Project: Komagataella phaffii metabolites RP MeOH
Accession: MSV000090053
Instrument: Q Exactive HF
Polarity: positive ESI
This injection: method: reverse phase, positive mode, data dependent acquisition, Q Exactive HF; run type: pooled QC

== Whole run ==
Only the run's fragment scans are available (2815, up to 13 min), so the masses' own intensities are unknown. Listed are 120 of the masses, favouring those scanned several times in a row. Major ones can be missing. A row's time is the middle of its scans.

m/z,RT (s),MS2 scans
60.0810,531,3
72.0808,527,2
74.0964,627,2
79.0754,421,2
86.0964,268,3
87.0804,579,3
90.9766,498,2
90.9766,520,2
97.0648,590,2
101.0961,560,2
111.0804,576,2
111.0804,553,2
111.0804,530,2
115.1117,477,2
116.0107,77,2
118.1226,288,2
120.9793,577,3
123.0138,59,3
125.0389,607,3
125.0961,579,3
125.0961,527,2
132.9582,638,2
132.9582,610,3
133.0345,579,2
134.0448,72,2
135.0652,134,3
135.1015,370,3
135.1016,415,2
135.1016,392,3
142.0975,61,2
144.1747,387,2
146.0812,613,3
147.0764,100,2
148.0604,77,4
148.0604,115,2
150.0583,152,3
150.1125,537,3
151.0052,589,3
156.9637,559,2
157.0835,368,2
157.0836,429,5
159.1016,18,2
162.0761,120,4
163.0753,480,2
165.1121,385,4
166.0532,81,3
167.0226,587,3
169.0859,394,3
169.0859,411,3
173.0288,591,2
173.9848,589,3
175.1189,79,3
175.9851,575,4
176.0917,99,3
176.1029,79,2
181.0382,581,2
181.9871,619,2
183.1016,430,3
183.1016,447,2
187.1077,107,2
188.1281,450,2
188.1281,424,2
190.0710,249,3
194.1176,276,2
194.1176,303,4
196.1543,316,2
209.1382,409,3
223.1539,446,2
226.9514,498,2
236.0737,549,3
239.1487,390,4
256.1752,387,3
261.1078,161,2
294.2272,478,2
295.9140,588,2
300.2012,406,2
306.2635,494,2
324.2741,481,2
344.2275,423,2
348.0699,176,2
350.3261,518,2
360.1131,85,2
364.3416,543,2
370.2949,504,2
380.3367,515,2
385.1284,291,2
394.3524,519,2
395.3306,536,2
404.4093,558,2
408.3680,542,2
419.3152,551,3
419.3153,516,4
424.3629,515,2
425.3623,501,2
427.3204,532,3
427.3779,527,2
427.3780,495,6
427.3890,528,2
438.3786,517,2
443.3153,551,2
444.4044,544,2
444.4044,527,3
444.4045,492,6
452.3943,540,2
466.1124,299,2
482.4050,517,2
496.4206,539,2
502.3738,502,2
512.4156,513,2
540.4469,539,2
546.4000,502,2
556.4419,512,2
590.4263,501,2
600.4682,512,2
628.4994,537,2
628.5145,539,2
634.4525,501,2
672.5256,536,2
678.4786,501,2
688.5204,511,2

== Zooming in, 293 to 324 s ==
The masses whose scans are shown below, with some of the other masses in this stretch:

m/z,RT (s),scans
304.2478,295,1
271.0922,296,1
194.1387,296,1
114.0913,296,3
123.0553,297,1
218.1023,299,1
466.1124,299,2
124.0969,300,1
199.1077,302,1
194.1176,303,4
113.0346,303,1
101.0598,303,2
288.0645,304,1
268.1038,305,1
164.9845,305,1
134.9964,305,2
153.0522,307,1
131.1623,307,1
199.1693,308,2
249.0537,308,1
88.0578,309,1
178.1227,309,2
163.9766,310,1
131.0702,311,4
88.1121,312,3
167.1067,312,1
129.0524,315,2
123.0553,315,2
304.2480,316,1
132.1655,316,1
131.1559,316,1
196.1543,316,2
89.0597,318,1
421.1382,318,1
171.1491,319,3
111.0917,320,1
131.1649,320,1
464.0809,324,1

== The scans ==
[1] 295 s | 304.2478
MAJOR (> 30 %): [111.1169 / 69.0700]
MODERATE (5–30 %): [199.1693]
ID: Peaks explained: 199.1693 C12H23O2+, 111.1169 C8H15+, 69.0700 C5H9+. [M+NH4]+ of C16H30O4; probably 2,2,4-Trimethyl-1,3-pentadienol diisobutyrate, CC(C)C(=O)OCC(C)(C)C(OC(=O)C(C)C)C(C)C or a near isomer. Likely class: Carboxylic acids and derivatives.
Structure candidates for C16H30O4 [M+NH4]+, most likely first:
2,2,4-Trimethyl-1,3-pentadienol diisobutyrate, CC(C)C(=O)OCC(C)(C)C(OC(=O)C(C)C)C(C)C, p=0.45
not listed, p=0.55

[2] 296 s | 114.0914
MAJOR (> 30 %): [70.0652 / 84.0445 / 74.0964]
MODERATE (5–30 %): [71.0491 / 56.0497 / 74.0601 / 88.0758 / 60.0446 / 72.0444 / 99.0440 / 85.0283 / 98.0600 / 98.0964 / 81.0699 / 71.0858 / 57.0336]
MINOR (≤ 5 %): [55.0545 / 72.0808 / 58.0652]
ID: Likely formula C6H11NO ([M+H]+, ion C6H12NO+).

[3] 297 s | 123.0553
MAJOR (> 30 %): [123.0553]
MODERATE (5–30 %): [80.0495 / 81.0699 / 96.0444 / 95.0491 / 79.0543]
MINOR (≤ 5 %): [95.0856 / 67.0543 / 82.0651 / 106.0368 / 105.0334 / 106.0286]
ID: Assigned ions: 96.0444 C5H6NO+, 80.0495 C5H6N+, 67.0543 C5H7+. Likely formula C6H6N2O ([M+H]+, ion C6H7N2O+).

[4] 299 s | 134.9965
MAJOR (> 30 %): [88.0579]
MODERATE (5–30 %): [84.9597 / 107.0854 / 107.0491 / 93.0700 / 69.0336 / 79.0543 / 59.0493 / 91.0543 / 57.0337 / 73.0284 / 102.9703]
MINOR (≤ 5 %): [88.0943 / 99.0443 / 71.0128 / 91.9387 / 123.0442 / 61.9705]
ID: By mass alone: 73.0284 C3H5O2+.

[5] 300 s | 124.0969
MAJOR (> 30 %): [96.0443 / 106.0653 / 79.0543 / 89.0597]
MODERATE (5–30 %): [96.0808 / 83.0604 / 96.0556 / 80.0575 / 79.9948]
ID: Precursor loses H2O + NH3 to 89.0597.

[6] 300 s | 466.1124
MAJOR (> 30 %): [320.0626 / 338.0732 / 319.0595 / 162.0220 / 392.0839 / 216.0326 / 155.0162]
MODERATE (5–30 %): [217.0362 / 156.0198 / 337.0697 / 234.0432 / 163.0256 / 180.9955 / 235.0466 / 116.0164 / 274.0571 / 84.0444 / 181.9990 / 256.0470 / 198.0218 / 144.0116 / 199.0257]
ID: Likely formula C16H23N3O11S ([M+H]+, ion C16H24N3O11S+). Likely class: Carboxylic acids and derivatives. A better scan would help confirm this.

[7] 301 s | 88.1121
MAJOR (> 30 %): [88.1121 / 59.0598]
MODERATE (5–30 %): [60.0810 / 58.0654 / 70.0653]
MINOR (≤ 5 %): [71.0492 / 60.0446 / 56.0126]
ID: Likely formula C5H13N ([M+H]+, ion C5H14N+).

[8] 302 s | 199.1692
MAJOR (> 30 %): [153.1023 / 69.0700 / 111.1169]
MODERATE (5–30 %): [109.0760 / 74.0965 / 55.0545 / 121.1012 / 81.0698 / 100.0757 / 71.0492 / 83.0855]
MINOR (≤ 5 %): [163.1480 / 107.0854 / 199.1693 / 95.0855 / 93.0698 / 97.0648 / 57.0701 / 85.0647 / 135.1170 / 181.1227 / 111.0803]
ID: The ion is C12H23O2+.

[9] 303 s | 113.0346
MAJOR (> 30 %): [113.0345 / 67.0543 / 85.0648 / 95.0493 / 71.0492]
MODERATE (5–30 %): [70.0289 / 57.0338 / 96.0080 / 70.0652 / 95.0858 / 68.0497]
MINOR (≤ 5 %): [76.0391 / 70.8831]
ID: Ion formula probably C4H5N2O2+. This spectrum alone may not be enough to confirm it.

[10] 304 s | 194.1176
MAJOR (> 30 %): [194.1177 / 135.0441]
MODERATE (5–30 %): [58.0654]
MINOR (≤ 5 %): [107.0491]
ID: Tentatively (4-carboxyphenyl)methyl-trimethylazanium, C[N+](C)(C)Cc1ccc(C(=O)O)cc1 (C11H16NO2, [M]+).
Structure candidates for C11H16NO2 [M]+, most likely first:
(4-carboxyphenyl)methyl-trimethylazanium, C[N+](C)(C)Cc1ccc(C(=O)O)cc1, p=0.58
(3-carboxyphenyl)methyl-trimethylazanium, C[N+](C)(C)Cc1cccc(C(=O)O)c1, p=0.06
not listed, p=0.36

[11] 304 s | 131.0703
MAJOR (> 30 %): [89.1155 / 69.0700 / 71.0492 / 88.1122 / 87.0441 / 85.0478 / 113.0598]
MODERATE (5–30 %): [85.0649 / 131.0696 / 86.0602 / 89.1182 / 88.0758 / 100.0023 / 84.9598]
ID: Fragment formulas: 113.0598 C6H9O2+, 87.0441 C4H7O2+, 85.0649 C5H9O+, 71.0492 C4H7O+, 69.0700 C5H9+. The ion is C6H11O3+.

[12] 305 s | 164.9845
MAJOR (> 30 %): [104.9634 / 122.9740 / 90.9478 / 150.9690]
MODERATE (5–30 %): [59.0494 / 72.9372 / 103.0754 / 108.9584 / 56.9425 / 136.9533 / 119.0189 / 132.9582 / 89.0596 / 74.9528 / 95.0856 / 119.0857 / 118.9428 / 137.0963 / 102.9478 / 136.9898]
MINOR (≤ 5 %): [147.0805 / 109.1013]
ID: Probably not a sample metabolite as such: iron adduct ion, FeC3H9O4+.

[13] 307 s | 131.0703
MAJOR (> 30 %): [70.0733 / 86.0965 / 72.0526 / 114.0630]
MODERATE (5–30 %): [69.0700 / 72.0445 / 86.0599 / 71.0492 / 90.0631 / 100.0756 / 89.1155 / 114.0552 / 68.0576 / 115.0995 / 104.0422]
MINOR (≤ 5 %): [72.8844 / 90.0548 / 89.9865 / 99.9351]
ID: Precursor loses C2H4O2 to 71.0492. By mass alone: 86.0599 C4H8NO+, 72.0445 C3H6NO+, 71.0492 C4H7O+, 69.0700 C5H9+.

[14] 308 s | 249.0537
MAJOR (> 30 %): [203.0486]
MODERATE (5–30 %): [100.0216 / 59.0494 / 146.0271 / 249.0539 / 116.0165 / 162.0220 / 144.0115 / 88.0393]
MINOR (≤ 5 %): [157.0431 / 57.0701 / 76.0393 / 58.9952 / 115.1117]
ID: Likely formula C8H12N2O5S ([M+H]+, ion C8H13N2O5S+).
Structure candidates for C8H12N2O5S [M+H]+, most likely first:
CC1(C(=O)O)NC(C(=O)NCC(=O)O)CS1 (in silico), p=0.17
O=C(O)CNC(=O)C1CSCC(C(=O)O)N1 (in silico), p=0.03
not listed, p=0.80

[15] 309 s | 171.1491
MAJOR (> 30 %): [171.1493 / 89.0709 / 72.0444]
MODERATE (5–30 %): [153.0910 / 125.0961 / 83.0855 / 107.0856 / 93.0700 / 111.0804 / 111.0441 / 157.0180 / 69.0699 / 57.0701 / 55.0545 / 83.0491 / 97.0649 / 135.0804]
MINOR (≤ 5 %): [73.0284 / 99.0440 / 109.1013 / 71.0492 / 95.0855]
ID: Tentatively 3-Cyclohexyl-1,1-dimethylurea, CN(C)C(=O)NC1CCCCC1 (C9H18N2O, [M+H]+). A better scan would help confirm this.
Structure candidates for C9H18N2O [M+H]+, most likely first:
3-Cyclohexyl-1,1-dimethylurea, CN(C)C(=O)NC1CCCCC1, p=0.52
N,N,4,4,6-pentamethyl-5,6-dihydro-1,3-oxazin-2-amine, CC1CC(C)(C)N=C(N(C)C)O1, p=0.03
not listed, p=0.45

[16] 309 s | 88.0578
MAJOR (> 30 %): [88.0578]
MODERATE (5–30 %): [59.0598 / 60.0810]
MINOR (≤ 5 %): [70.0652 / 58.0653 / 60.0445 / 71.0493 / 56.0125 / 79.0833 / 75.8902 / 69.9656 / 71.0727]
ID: Unknown.

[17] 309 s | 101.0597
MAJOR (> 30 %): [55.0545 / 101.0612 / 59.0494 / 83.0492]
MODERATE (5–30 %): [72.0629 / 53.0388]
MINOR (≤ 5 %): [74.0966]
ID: The ion is C5H9O2+. May be an in-source fragment.

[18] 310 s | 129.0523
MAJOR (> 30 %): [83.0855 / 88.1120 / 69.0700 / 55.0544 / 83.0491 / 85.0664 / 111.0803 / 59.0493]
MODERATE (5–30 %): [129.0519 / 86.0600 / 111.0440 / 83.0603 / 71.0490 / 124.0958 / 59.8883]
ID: Ion formula probably C4H10NaO3+. Another ion of the same compound would help confirm this.

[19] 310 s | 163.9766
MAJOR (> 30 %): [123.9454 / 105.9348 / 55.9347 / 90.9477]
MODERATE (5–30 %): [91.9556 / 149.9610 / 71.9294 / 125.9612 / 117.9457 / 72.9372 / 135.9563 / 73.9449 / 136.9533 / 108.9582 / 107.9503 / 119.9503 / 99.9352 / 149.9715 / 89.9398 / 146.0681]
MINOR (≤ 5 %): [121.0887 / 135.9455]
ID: Reads as inorganic or metal-containing ion.

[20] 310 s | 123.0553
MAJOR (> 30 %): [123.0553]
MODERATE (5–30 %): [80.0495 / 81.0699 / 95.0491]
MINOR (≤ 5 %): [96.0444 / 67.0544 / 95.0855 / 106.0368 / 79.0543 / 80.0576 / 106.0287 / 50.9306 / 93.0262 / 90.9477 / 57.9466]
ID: Likely formula C6H6N2O ([M+H]+, ion C6H7N2O+).

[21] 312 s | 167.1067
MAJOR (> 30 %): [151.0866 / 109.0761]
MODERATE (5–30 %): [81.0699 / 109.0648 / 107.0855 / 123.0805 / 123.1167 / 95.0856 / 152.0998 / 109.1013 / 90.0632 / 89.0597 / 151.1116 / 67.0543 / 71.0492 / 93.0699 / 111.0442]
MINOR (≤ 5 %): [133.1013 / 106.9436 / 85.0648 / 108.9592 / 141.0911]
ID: Fragment formulas: 123.1167 C9H15+, 123.0805 C8H11O+, 109.0648 C7H9O+, 107.0855 C8H11+, 95.0856 C7H11+, 81.0699 C6H9+. The ion is C10H15O2+. Much of the strong signal is not assigned to this ion.

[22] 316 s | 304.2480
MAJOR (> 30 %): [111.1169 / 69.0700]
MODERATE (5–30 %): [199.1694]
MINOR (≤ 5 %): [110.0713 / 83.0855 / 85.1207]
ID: [M+NH4]+ of C16H30O4; probably 2,2,4-Trimethyl-1,3-pentadienol diisobutyrate, CC(C)C(=O)OCC(C)(C)C(OC(=O)C(C)C)C(C)C or a near isomer. Likely class: Carboxylic acids and derivatives.
Structure candidates for C16H30O4 [M+NH4]+, most likely first:
2,2,4-Trimethyl-1,3-pentadienol diisobutyrate, CC(C)C(=O)OCC(C)(C)C(OC(=O)C(C)C)C(C)C, p=0.44
not listed, p=0.56

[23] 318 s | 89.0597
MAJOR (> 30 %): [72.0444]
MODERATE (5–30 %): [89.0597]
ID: Ion formula probably C4H9O2+. Much of the strong signal is not assigned to this ion.

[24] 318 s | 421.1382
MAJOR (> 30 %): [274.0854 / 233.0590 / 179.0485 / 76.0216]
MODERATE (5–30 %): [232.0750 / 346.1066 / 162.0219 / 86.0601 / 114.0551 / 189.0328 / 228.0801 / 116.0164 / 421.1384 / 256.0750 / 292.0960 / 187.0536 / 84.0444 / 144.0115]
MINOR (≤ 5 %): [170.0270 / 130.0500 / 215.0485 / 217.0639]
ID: Fragments: 274.0854 C10H16N3O4S+, 233.0590 C8H13N2O4S+. Likely formula C15H24N4O8S ([M+H]+, ion C15H25N4O8S+). Likely class: Carboxylic acids and derivatives.

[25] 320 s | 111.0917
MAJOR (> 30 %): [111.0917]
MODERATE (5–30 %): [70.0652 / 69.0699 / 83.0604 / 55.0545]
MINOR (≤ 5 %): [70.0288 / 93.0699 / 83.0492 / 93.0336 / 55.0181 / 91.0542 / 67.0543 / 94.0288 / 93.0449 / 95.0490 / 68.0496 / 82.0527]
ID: Fragment formulas: 83.0604 C4H7N2+, 70.0652 C4H8N+, 69.0699 C5H9+, 55.0545 C4H7+. The ion is C6H11N2+.

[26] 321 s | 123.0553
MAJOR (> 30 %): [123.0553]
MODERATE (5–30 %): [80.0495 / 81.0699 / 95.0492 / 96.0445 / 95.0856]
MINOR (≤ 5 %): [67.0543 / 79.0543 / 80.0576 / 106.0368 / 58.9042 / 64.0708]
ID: Assigned product ions: 96.0445 C5H6NO+, 80.0495 C5H6N+, 67.0543 C5H7+. Likely formula C6H6N2O ([M+H]+, ion C6H7N2O+).

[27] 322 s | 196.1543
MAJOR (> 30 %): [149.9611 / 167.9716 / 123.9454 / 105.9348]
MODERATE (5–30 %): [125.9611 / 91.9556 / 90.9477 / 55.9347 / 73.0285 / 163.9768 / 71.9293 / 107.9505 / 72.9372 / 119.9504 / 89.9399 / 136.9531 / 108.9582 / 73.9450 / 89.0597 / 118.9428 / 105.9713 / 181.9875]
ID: Reads as inorganic or metal-containing ion.

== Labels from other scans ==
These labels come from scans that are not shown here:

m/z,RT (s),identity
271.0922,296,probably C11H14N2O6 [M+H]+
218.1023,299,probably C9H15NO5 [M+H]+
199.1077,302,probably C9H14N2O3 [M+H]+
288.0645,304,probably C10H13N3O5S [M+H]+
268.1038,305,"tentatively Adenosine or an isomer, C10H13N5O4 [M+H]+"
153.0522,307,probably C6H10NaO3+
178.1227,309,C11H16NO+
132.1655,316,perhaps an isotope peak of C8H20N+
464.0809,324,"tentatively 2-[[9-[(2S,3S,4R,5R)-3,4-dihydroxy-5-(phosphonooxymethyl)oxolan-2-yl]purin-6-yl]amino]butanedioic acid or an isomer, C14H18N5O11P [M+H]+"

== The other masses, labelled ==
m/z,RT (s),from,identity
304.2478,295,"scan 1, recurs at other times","likely 2,2,4-Trimethyl-1,3-pentadienol diisobutyrate or an isomer, C16H30O4 [M+NH4]+, usually a lab contaminant (perhaps background, or a peak's tail)"
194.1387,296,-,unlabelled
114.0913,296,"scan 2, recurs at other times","probably C6H11NO [M+H]+ (perhaps background, or a peak's tail)"
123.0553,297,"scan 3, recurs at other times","probably C6H6N2O [M+H]+ (perhaps background, or a peak's tail)"
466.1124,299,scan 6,probably C16H23N3O11S [M+H]+
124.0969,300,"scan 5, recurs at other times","unlabelled (perhaps background, or a peak's tail)"
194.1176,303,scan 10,"tentatively (4-carboxyphenyl)methyl-trimethylazanium, C11H16NO2 [M]+, usually a lab contaminant"
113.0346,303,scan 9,tentatively C4H5N2O2+
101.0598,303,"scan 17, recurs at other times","C5H9O2+ (perhaps background, or a peak's tail)"
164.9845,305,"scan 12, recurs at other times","probably an iron adduct ion (perhaps background, or a peak's tail)"
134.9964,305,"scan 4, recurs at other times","unlabelled (perhaps background, or a peak's tail)"
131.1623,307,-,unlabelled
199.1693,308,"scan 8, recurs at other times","probably C12H23O2+ (perhaps background, or a peak's tail)"
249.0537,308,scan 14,probably C8H12N2O5S [M+H]+
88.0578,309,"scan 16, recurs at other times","unlabelled (perhaps background, or a peak's tail)"
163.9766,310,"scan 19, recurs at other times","probably an inorganic or metal-containing ion (perhaps background, or a peak's tail)"
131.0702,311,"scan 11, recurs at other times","probably C6H11O3+ (perhaps background, or a peak's tail)"
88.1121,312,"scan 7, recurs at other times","probably C5H13N [M+H]+ (perhaps background, or a peak's tail)"
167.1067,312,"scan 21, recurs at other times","probably C10H15O2+ (the spectrum may be mixed) (perhaps background, or a peak's tail)"
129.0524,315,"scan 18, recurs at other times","tentatively C4H10NaO3+ (perhaps background, or a peak's tail)"
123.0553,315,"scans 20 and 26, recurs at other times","probably C6H6N2O [M+H]+ (perhaps background, or a peak's tail)"
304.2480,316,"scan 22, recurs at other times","likely 2,2,4-Trimethyl-1,3-pentadienol diisobutyrate or an isomer, C16H30O4 [M+NH4]+, usually a lab contaminant (perhaps background, or a peak's tail)"
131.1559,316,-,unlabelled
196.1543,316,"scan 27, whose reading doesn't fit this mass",unlabelled
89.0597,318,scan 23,tentatively C4H9O2+ (the spectrum may be mixed)
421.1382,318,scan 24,probably C15H24N4O8S [M+H]+
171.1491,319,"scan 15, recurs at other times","tentatively 3-Cyclohexyl-1,1-dimethylurea, C9H18N2O [M+H]+ (perhaps background, or a peak's tail)"
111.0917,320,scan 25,C6H11N2+
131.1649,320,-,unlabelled